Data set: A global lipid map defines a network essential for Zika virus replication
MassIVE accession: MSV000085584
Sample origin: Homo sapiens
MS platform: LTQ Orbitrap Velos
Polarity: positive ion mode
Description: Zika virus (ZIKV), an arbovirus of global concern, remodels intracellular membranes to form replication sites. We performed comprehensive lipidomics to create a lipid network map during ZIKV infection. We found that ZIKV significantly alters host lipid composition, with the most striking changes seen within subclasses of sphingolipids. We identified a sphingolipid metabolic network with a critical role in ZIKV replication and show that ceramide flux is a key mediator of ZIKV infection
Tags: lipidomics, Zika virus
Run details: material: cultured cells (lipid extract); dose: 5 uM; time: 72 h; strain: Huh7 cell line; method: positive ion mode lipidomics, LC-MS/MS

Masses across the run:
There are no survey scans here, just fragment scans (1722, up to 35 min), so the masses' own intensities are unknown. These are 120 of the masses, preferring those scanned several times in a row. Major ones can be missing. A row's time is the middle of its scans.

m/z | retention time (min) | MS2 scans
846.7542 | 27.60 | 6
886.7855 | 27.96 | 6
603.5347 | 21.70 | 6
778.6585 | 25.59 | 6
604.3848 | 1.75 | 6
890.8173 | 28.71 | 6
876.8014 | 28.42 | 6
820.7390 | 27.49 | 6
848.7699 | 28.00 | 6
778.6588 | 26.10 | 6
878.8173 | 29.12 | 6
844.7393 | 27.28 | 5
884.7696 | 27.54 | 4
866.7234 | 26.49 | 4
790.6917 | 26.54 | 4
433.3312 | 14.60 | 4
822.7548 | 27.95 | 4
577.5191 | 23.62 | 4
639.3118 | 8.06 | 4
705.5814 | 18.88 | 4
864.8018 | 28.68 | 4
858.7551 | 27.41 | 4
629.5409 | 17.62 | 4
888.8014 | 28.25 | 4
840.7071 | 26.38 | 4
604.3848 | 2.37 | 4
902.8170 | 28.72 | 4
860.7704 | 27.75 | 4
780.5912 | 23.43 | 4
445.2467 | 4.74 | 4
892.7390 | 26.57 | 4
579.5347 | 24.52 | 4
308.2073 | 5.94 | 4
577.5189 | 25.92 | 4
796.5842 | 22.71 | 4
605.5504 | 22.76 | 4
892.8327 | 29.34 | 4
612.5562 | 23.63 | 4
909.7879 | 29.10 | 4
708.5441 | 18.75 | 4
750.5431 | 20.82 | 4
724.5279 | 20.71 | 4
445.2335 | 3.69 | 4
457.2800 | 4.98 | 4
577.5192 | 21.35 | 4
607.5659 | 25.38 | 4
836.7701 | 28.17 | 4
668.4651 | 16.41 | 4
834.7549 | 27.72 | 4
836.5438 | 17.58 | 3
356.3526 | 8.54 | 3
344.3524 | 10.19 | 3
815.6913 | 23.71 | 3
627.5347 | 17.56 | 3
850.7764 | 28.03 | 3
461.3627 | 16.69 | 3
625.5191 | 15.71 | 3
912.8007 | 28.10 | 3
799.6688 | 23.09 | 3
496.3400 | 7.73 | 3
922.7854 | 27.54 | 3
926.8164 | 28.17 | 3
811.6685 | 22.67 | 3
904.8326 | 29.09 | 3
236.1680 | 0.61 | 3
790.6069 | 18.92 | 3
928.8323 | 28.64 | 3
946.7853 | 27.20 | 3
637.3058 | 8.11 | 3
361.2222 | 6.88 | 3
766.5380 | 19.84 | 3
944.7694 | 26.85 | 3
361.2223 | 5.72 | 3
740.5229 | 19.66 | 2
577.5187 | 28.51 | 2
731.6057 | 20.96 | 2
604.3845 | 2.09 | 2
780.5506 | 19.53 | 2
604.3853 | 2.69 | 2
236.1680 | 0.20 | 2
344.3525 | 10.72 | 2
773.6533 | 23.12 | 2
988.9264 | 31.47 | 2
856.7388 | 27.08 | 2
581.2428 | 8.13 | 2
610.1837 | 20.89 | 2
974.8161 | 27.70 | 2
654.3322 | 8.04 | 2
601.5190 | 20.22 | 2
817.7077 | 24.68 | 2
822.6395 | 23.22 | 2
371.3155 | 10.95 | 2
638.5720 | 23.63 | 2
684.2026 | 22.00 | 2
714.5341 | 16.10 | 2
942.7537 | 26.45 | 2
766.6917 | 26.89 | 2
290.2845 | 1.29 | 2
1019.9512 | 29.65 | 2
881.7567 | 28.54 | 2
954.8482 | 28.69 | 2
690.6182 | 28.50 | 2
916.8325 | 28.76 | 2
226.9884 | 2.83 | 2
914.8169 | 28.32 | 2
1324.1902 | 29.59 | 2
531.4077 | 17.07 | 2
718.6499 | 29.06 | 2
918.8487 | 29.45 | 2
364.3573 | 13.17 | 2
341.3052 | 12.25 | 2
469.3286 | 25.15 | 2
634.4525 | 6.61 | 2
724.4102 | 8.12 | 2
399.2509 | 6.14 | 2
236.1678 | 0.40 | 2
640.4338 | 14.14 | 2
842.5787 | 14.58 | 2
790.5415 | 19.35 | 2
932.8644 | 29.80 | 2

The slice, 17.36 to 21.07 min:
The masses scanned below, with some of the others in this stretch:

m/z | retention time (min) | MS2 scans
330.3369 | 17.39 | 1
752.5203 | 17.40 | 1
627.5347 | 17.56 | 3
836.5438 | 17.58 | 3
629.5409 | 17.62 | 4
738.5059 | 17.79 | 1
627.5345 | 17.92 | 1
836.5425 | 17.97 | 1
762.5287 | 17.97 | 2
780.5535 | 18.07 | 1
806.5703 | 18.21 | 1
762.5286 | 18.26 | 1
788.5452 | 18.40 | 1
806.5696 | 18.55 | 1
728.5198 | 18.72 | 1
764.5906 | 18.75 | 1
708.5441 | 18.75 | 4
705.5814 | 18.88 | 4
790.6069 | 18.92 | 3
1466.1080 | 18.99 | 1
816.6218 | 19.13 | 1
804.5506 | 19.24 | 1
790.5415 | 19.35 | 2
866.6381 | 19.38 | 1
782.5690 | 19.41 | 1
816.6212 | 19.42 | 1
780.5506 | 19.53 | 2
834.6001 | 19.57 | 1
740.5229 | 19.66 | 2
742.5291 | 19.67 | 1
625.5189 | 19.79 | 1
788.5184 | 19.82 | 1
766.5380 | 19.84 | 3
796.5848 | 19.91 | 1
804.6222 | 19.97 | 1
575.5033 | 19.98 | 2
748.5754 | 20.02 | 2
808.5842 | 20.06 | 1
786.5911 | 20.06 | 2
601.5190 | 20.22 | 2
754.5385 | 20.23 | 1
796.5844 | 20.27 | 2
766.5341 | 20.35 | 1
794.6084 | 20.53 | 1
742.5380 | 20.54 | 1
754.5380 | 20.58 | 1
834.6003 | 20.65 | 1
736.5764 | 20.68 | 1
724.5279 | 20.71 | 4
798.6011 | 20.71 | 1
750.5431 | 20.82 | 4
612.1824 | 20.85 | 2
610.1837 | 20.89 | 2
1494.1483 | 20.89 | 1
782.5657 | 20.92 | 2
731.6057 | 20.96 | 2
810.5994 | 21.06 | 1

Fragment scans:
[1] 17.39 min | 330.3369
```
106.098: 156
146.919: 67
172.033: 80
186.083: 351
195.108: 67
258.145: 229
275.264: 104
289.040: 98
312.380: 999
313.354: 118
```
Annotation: Tentative composition C20H44NO2+.

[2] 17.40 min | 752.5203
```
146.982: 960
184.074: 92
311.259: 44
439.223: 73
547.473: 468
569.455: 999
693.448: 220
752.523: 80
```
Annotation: Likely formula C40H76NO8P ([M+Na]+, ion C40H76NNaO8P+). Likely class: Glycerophospholipids.
Peak assignments:
146.982 = C2H5NaO4P+
311.259 = C19H35O3+
439.223 = C21H37NaO6P+
547.473 = C35H63O4+
693.448 = C37H67NaO8P+ (loss of C3H9N)
752.523 = C40H76NNaO8P+ precursor

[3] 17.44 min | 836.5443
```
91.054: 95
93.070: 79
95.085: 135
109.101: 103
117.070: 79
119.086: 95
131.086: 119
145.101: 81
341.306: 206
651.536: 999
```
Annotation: Fragments are those of a phosphatidylserine. Mass fits PS 40:6, C46H78NO10P, as [M+H]+. Only the total of carbons and double bonds is known.
Peak assignments:
91.054 = C7H7+
93.070 = C7H9+
95.085 = C7H11+
109.101 = C8H13+
117.070 = C9H9+
119.086 = C9H11+
131.086 = C10H11+
145.101 = C11H13+
341.306 = C21H41O3+
651.536 = C43H71O4+

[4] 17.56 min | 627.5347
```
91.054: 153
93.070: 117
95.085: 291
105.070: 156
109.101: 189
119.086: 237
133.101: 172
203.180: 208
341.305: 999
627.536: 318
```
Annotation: Ion formula C41H71O4+; adduct and structure open. Likely class: Glycerolipids.
Peak assignments:
91.054 = C7H7+
93.070 = C7H9+
95.085 = C7H11+
105.070 = C8H9+
109.101 = C8H13+
119.086 = C9H11+
133.101 = C10H13+
203.180 = C15H23+
341.305 = C21H41O3+
627.536 = C41H71O4+ precursor

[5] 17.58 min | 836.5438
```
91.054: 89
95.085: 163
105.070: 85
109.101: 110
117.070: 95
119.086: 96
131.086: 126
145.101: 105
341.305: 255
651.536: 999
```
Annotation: Lipid: PS 40:6 (C46H78NO10P, [M+H]+). Sum composition; the individual chains are not resolved.
Peak assignments:
91.054 = C7H7+
95.085 = C7H11+
105.070 = C8H9+
109.101 = C8H13+
117.070 = C9H9+
119.086 = C9H11+
131.086 = C10H11+
145.101 = C11H13+
341.305 = C21H41O3+
651.536 = C43H71O4+

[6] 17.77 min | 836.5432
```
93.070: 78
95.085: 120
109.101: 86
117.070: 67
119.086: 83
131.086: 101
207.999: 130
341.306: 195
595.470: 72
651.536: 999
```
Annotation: Ion formula C46H79NO10P+; adduct and structure open. Likely class: Glycerophospholipids.
Peak assignments:
93.070 = C7H9+
95.085 = C7H11+
109.101 = C8H13+
117.070 = C9H9+
119.086 = C9H11+
131.086 = C10H11+
341.306 = C21H41O3+
595.470 = C32H68O7P+
651.536 = C43H71O4+

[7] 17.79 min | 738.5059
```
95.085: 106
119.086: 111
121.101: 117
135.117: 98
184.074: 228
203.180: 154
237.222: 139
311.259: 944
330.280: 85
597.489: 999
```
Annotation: Ion formula C41H73NO8P+; adduct and structure open.
Peak assignments:
95.085 = C7H11+
119.086 = C9H11+
121.101 = C9H13+
135.117 = C10H15+
184.074 = C5H15NO4P+
203.180 = C15H23+
237.222 = C16H29O+
311.259 = C19H35O3+
330.280 = C22H36NO+
597.489 = C39H65O4+

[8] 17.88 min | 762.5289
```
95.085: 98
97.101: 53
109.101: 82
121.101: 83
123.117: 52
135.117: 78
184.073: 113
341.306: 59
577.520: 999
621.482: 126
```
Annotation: Lipid: PS 34:1 (C40H76NO10P, [M+H]+).
Peak assignments:
95.085 = C7H11+
97.101 = C7H13+
109.101 = C8H13+
121.101 = C9H13+
123.117 = C9H15+
135.117 = C10H15+
341.306 = C21H41O3+
577.520 = C37H69O4+

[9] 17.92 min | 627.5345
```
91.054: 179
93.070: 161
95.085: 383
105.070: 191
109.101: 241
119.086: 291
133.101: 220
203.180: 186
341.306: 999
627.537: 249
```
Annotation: Ion formula C41H71O4+; adduct and structure open. Likely class: Glycerolipids.
Peak assignments:
91.054 = C7H7+
93.070 = C7H9+
95.085 = C7H11+
105.070 = C8H9+
109.101 = C8H13+
119.086 = C9H11+
133.101 = C10H13+
203.180 = C15H23+
341.306 = C21H41O3+
627.537 = C41H71O4+ precursor

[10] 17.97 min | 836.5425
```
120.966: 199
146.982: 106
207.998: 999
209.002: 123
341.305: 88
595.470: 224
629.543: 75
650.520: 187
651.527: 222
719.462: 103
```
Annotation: Ion formula C46H79NO10P+; adduct and structure open. Likely class: Glycerophospholipids. A better scan would help confirm this.
Peak assignments:
341.305 = C21H41O3+
595.470 = C32H68O7P+

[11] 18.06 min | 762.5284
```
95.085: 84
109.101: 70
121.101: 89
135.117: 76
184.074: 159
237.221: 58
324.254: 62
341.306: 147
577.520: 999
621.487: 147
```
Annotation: phosphatidylserine; PS 34:1; C40H76NO10P; [M+H]+.
Peak assignments:
95.085 = C7H11+
109.101 = C8H13+
121.101 = C9H13+
135.117 = C10H15+
237.221 = C16H29O+
324.254 = C19H34NO3+
341.306 = C21H41O3+
577.520 = C37H69O4+
621.487 = C34H70O7P+

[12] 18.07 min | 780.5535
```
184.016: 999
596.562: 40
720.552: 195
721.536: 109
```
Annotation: Likely formula C44H78NO8P ([M+H]+, ion C44H79NO8P+). Likely class: Glycerophospholipids.
Peak assignments:
184.016 = C7H7NO3P+
596.562 = C37H74NO4+

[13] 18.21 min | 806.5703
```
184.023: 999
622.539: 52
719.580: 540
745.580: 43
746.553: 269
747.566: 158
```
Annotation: Tentative composition C46H81NO8P+. A better scan would help confirm this.

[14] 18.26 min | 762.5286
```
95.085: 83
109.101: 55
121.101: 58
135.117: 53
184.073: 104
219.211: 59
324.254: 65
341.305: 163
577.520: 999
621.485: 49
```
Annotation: Lipid: PS 34:1 (C40H76NO10P, [M+H]+). Sum composition; the individual chains are not resolved.
Peak assignments:
95.085 = C7H11+
109.101 = C8H13+
121.101 = C9H13+
135.117 = C10H15+
219.211 = C16H27+
324.254 = C19H34NO3+
341.305 = C21H41O3+
577.520 = C37H69O4+
621.485 = C34H70O7P+

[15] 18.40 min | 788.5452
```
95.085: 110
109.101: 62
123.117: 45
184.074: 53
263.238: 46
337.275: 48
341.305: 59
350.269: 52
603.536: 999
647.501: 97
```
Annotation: Fragments are those of a phosphatidylserine. Mass fits PS 36:2, C42H78NO10P, as [M+H]+.
Peak assignments:
95.085 = C7H11+
109.101 = C8H13+
123.117 = C9H15+
263.238 = C18H31O+
337.275 = C21H37O3+
341.305 = C21H41O3+
350.269 = C21H36NO3+
603.536 = C39H71O4+
647.501 = C36H72O7P+

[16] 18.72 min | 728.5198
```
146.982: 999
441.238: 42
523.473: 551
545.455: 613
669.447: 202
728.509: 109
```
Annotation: Likely formula C38H76NO8P ([M+Na]+, ion C38H76NNaO8P+). Likely class: Glycerophospholipids.
Peak assignments:
146.982 = C2H5NaO4P+
441.238 = C21H39NaO6P+
523.473 = C33H63O4+
545.455 = C33H62NaO4+
669.447 = C35H67NaO8P+ (loss of C3H9N)

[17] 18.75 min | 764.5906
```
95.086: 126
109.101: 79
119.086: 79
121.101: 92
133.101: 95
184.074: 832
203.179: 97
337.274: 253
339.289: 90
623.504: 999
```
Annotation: Low-mass fragments fit 133.101 C10H13+, 121.101 C9H13+, 119.086 C9H11+, 109.101 C8H13+, 95.086 C7H11+. No formula scored well. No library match.

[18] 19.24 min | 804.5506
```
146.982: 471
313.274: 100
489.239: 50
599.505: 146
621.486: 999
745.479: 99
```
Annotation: Likely formula C44H80NO8P ([M+Na]+, ion C44H80NNaO8P+). Likely class: Glycerophospholipids.
Peak assignments:
146.982 = C2H5NaO4P+
313.274 = C19H37O3+
489.239 = C25H39NaO6P+
599.505 = C39H67O4+
745.479 = C41H71NaO8P+ (loss of C3H9N)

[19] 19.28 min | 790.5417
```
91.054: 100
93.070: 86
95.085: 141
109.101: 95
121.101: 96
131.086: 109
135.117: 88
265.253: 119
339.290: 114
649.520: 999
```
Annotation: Ion formula C45H77NO8P+; adduct and structure open.
Peak assignments:
91.054 = C7H7+
93.070 = C7H9+
95.085 = C7H11+
109.101 = C8H13+
121.101 = C9H13+
131.086 = C10H11+
135.117 = C10H15+
265.253 = C18H33O+
339.290 = C21H39O3+
649.520 = C43H69O4+

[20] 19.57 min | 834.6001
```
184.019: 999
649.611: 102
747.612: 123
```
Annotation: Ion formula C48H85NO8P+; adduct and structure open. A better scan would help confirm this. Much of the strong signal is not assigned to this ion.

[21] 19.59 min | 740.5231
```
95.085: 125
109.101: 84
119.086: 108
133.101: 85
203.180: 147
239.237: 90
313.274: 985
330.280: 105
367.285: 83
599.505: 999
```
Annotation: phosphatidylethanolamine; PE 36:4; C41H74NO8P; [M+H]+. Only the total of carbons and double bonds is known.
Peak assignments:
95.085 = C7H11+
109.101 = C8H13+
119.086 = C9H11+
133.101 = C10H13+
203.180 = C15H23+
239.237 = C16H31O+
313.274 = C19H37O3+
330.280 = C22H36NO+
367.285 = C22H39O4+
599.505 = C39H67O4+

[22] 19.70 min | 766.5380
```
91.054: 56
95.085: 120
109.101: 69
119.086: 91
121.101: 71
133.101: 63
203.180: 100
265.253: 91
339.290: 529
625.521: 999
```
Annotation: Level 3: PE 38:5 | C43H76NO8P | [M+H]+. Only the total of carbons and double bonds is known.
Peak assignments:
91.054 = C7H7+
95.085 = C7H11+
109.101 = C8H13+
119.086 = C9H11+
121.101 = C9H13+
133.101 = C10H13+
203.180 = C15H23+
265.253 = C18H33O+
339.290 = C21H39O3+
625.521 = C41H69O4+

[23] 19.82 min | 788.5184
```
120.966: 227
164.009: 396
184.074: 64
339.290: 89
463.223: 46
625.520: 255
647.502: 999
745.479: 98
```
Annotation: Appears at about the same time as scan 22, and together they fit one molecule, C43H76NO8P, as [M+H]+ there and [M+Na]+ here. That would make the ion C43H76NNaO8P+.
Peak assignments:
164.009 = C2H8NNaO4P+
339.290 = C21H39O3+
463.223 = C23H37NaO6P+
625.520 = C41H69O4+
745.479 = C41H71NaO8P+ (loss of C2H5N)

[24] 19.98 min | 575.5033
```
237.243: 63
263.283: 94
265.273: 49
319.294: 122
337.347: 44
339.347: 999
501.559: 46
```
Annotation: Tentative composition C37H67O4+.

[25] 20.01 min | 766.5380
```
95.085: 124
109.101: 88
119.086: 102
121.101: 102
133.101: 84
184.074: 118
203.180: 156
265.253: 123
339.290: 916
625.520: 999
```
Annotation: Ion formula C43H77NO8P+; adduct and structure open. Likely class: Glycerophospholipids.
Peak assignments:
95.085 = C7H11+
109.101 = C8H13+
119.086 = C9H11+
121.101 = C9H13+
133.101 = C10H13+
184.074 = C5H15NO4P+
203.180 = C15H23+
265.253 = C18H33O+
339.290 = C21H39O3+
625.520 = C41H69O4+

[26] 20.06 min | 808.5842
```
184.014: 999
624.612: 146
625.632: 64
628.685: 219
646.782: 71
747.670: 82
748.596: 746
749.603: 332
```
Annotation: Tentative composition C46H83NO8P+. A better scan would help confirm this.

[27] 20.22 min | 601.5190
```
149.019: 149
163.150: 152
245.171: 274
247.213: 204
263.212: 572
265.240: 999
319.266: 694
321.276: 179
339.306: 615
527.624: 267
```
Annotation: Tentative composition C39H69O4+. A better scan would help confirm this. Much of the strong signal is not assigned to this ion.

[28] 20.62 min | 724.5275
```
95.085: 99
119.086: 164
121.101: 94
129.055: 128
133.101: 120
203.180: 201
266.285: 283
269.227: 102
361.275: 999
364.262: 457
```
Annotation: Ion formula C41H75NO7P+; adduct and structure open. Likely class: Glycerophospholipids.
Peak assignments:
95.085 = C7H11+
119.086 = C9H11+
121.101 = C9H13+
129.055 = C6H9O3+
133.101 = C10H13+
203.180 = C15H23+
266.285 = C18H36N+
269.227 = C20H29+
361.275 = C23H37O3+
364.262 = C18H39NO4P+

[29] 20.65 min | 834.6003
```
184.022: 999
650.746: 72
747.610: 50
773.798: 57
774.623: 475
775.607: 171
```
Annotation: Tentative composition C48H85NO8P+. A better scan would help confirm this.

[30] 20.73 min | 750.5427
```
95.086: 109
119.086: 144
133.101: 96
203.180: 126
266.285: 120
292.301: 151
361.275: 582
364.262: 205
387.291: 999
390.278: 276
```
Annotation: Ion formula C43H77NO7P+; adduct and structure open.
Peak assignments:
95.086 = C7H11+
119.086 = C9H11+
133.101 = C10H13+
203.180 = C15H23+
266.285 = C18H36N+
292.301 = C20H38N+
361.275 = C23H37O3+
364.262 = C18H39NO4P+
387.291 = C25H39O3+
390.278 = C20H41NO4P+

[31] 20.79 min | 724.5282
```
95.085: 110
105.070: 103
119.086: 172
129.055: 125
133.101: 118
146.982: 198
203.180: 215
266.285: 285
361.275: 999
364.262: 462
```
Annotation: Ion formula C41H75NO7P+; adduct and structure open. Likely class: Glycerophospholipids.
Peak assignments:
95.085 = C7H11+
105.070 = C8H9+
119.086 = C9H11+
129.055 = C6H9O3+
133.101 = C10H13+
203.180 = C15H23+
266.285 = C18H36N+
361.275 = C23H37O3+
364.262 = C18H39NO4P+

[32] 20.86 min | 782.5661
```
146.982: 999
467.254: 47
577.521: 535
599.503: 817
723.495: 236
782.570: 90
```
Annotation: [M+Na]+ of PC 34:1, C42H82NO8P.
Peak assignments:
146.982 = C2H5NaO4P+
467.254 = C23H41NaO6P+
577.521 = C37H69O4+
723.495 = C39H73NaO8P+ (loss of C3H9N)
782.570 = C42H82NNaO8P+ precursor

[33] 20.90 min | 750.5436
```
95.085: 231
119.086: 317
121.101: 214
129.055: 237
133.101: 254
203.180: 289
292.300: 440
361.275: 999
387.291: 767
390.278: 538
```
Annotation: Ion formula C43H77NO7P+; adduct and structure open.
Peak assignments:
95.085 = C7H11+
119.086 = C9H11+
121.101 = C9H13+
129.055 = C6H9O3+
133.101 = C10H13+
203.180 = C15H23+
292.300 = C20H38N+
361.275 = C23H37O3+
387.291 = C25H39O3+
390.278 = C20H41NO4P+

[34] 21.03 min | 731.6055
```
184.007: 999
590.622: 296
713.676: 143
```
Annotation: Tentative composition C41H84N2O6P+.

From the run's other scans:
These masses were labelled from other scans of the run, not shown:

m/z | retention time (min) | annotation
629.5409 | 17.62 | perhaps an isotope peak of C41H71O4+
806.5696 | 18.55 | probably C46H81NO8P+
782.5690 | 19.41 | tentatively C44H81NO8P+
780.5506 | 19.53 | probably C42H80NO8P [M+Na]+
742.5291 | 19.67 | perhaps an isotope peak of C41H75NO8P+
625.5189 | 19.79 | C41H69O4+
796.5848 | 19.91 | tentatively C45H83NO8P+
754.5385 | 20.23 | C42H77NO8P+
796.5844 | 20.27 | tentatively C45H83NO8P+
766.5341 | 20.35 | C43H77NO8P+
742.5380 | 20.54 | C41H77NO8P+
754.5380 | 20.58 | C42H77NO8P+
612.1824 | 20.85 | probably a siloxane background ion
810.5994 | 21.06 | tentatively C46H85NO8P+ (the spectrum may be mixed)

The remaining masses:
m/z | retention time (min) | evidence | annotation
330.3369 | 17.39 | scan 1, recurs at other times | tentatively C20H44NO2+ (perhaps background, or a peak's tail)
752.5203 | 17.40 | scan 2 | probably C40H76NO8P [M+Na]+
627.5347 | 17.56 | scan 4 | C41H71O4+
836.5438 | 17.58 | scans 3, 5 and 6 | PS 40:6, C46H78NO10P [M+H]+
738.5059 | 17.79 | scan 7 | C41H73NO8P+
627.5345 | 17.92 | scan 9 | C41H71O4+
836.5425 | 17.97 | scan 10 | probably C46H79NO10P+
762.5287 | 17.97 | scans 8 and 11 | PS 34:1, C40H76NO10P [M+H]+
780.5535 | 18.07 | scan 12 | probably C44H78NO8P [M+H]+
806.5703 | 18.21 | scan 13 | tentatively C46H81NO8P+
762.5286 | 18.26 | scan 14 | PS 34:1, C40H76NO10P [M+H]+
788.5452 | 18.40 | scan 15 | PS 36:2, C42H78NO10P [M+H]+
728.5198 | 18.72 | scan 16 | probably C38H76NO8P [M+Na]+
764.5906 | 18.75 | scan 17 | no label
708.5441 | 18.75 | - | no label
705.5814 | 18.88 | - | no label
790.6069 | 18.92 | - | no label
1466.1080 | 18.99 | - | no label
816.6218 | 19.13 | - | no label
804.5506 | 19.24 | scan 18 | probably C44H80NO8P [M+Na]+
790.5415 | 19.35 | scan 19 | C45H77NO8P+
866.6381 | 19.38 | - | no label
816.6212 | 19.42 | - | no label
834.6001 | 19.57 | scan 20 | probably C48H85NO8P+ (the spectrum may be mixed)
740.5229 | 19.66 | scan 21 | PE 36:4, C41H74NO8P [M+H]+
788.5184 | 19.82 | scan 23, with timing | probably [M+Na]+ of the molecule that gives 766.5380 (PE 38:5)
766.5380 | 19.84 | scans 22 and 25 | PE 38:5, C43H76NO8P [M+H]+
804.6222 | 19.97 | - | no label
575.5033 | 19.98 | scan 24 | tentatively C37H67O4+
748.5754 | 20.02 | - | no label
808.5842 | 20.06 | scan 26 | tentatively C46H83NO8P+
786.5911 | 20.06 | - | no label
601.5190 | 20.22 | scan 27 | tentatively C39H69O4+ (the spectrum may be mixed)
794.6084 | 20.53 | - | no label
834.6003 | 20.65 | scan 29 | tentatively C48H85NO8P+
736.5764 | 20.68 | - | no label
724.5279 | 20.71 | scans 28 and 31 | C41H75NO7P+
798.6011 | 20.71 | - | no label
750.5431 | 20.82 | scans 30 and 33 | C43H77NO7P+
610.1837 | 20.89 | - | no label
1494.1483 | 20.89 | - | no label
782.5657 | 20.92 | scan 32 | PC 34:1, C42H82NO8P [M+Na]+
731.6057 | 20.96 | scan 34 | tentatively C41H84N2O6P+

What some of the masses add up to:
- At 19.84 min, 2 masses probably come from one molecule, PE 38:5 (C43H76NO8P): 766.5380 [M+H]+ and 788.5184 [M+Na]+.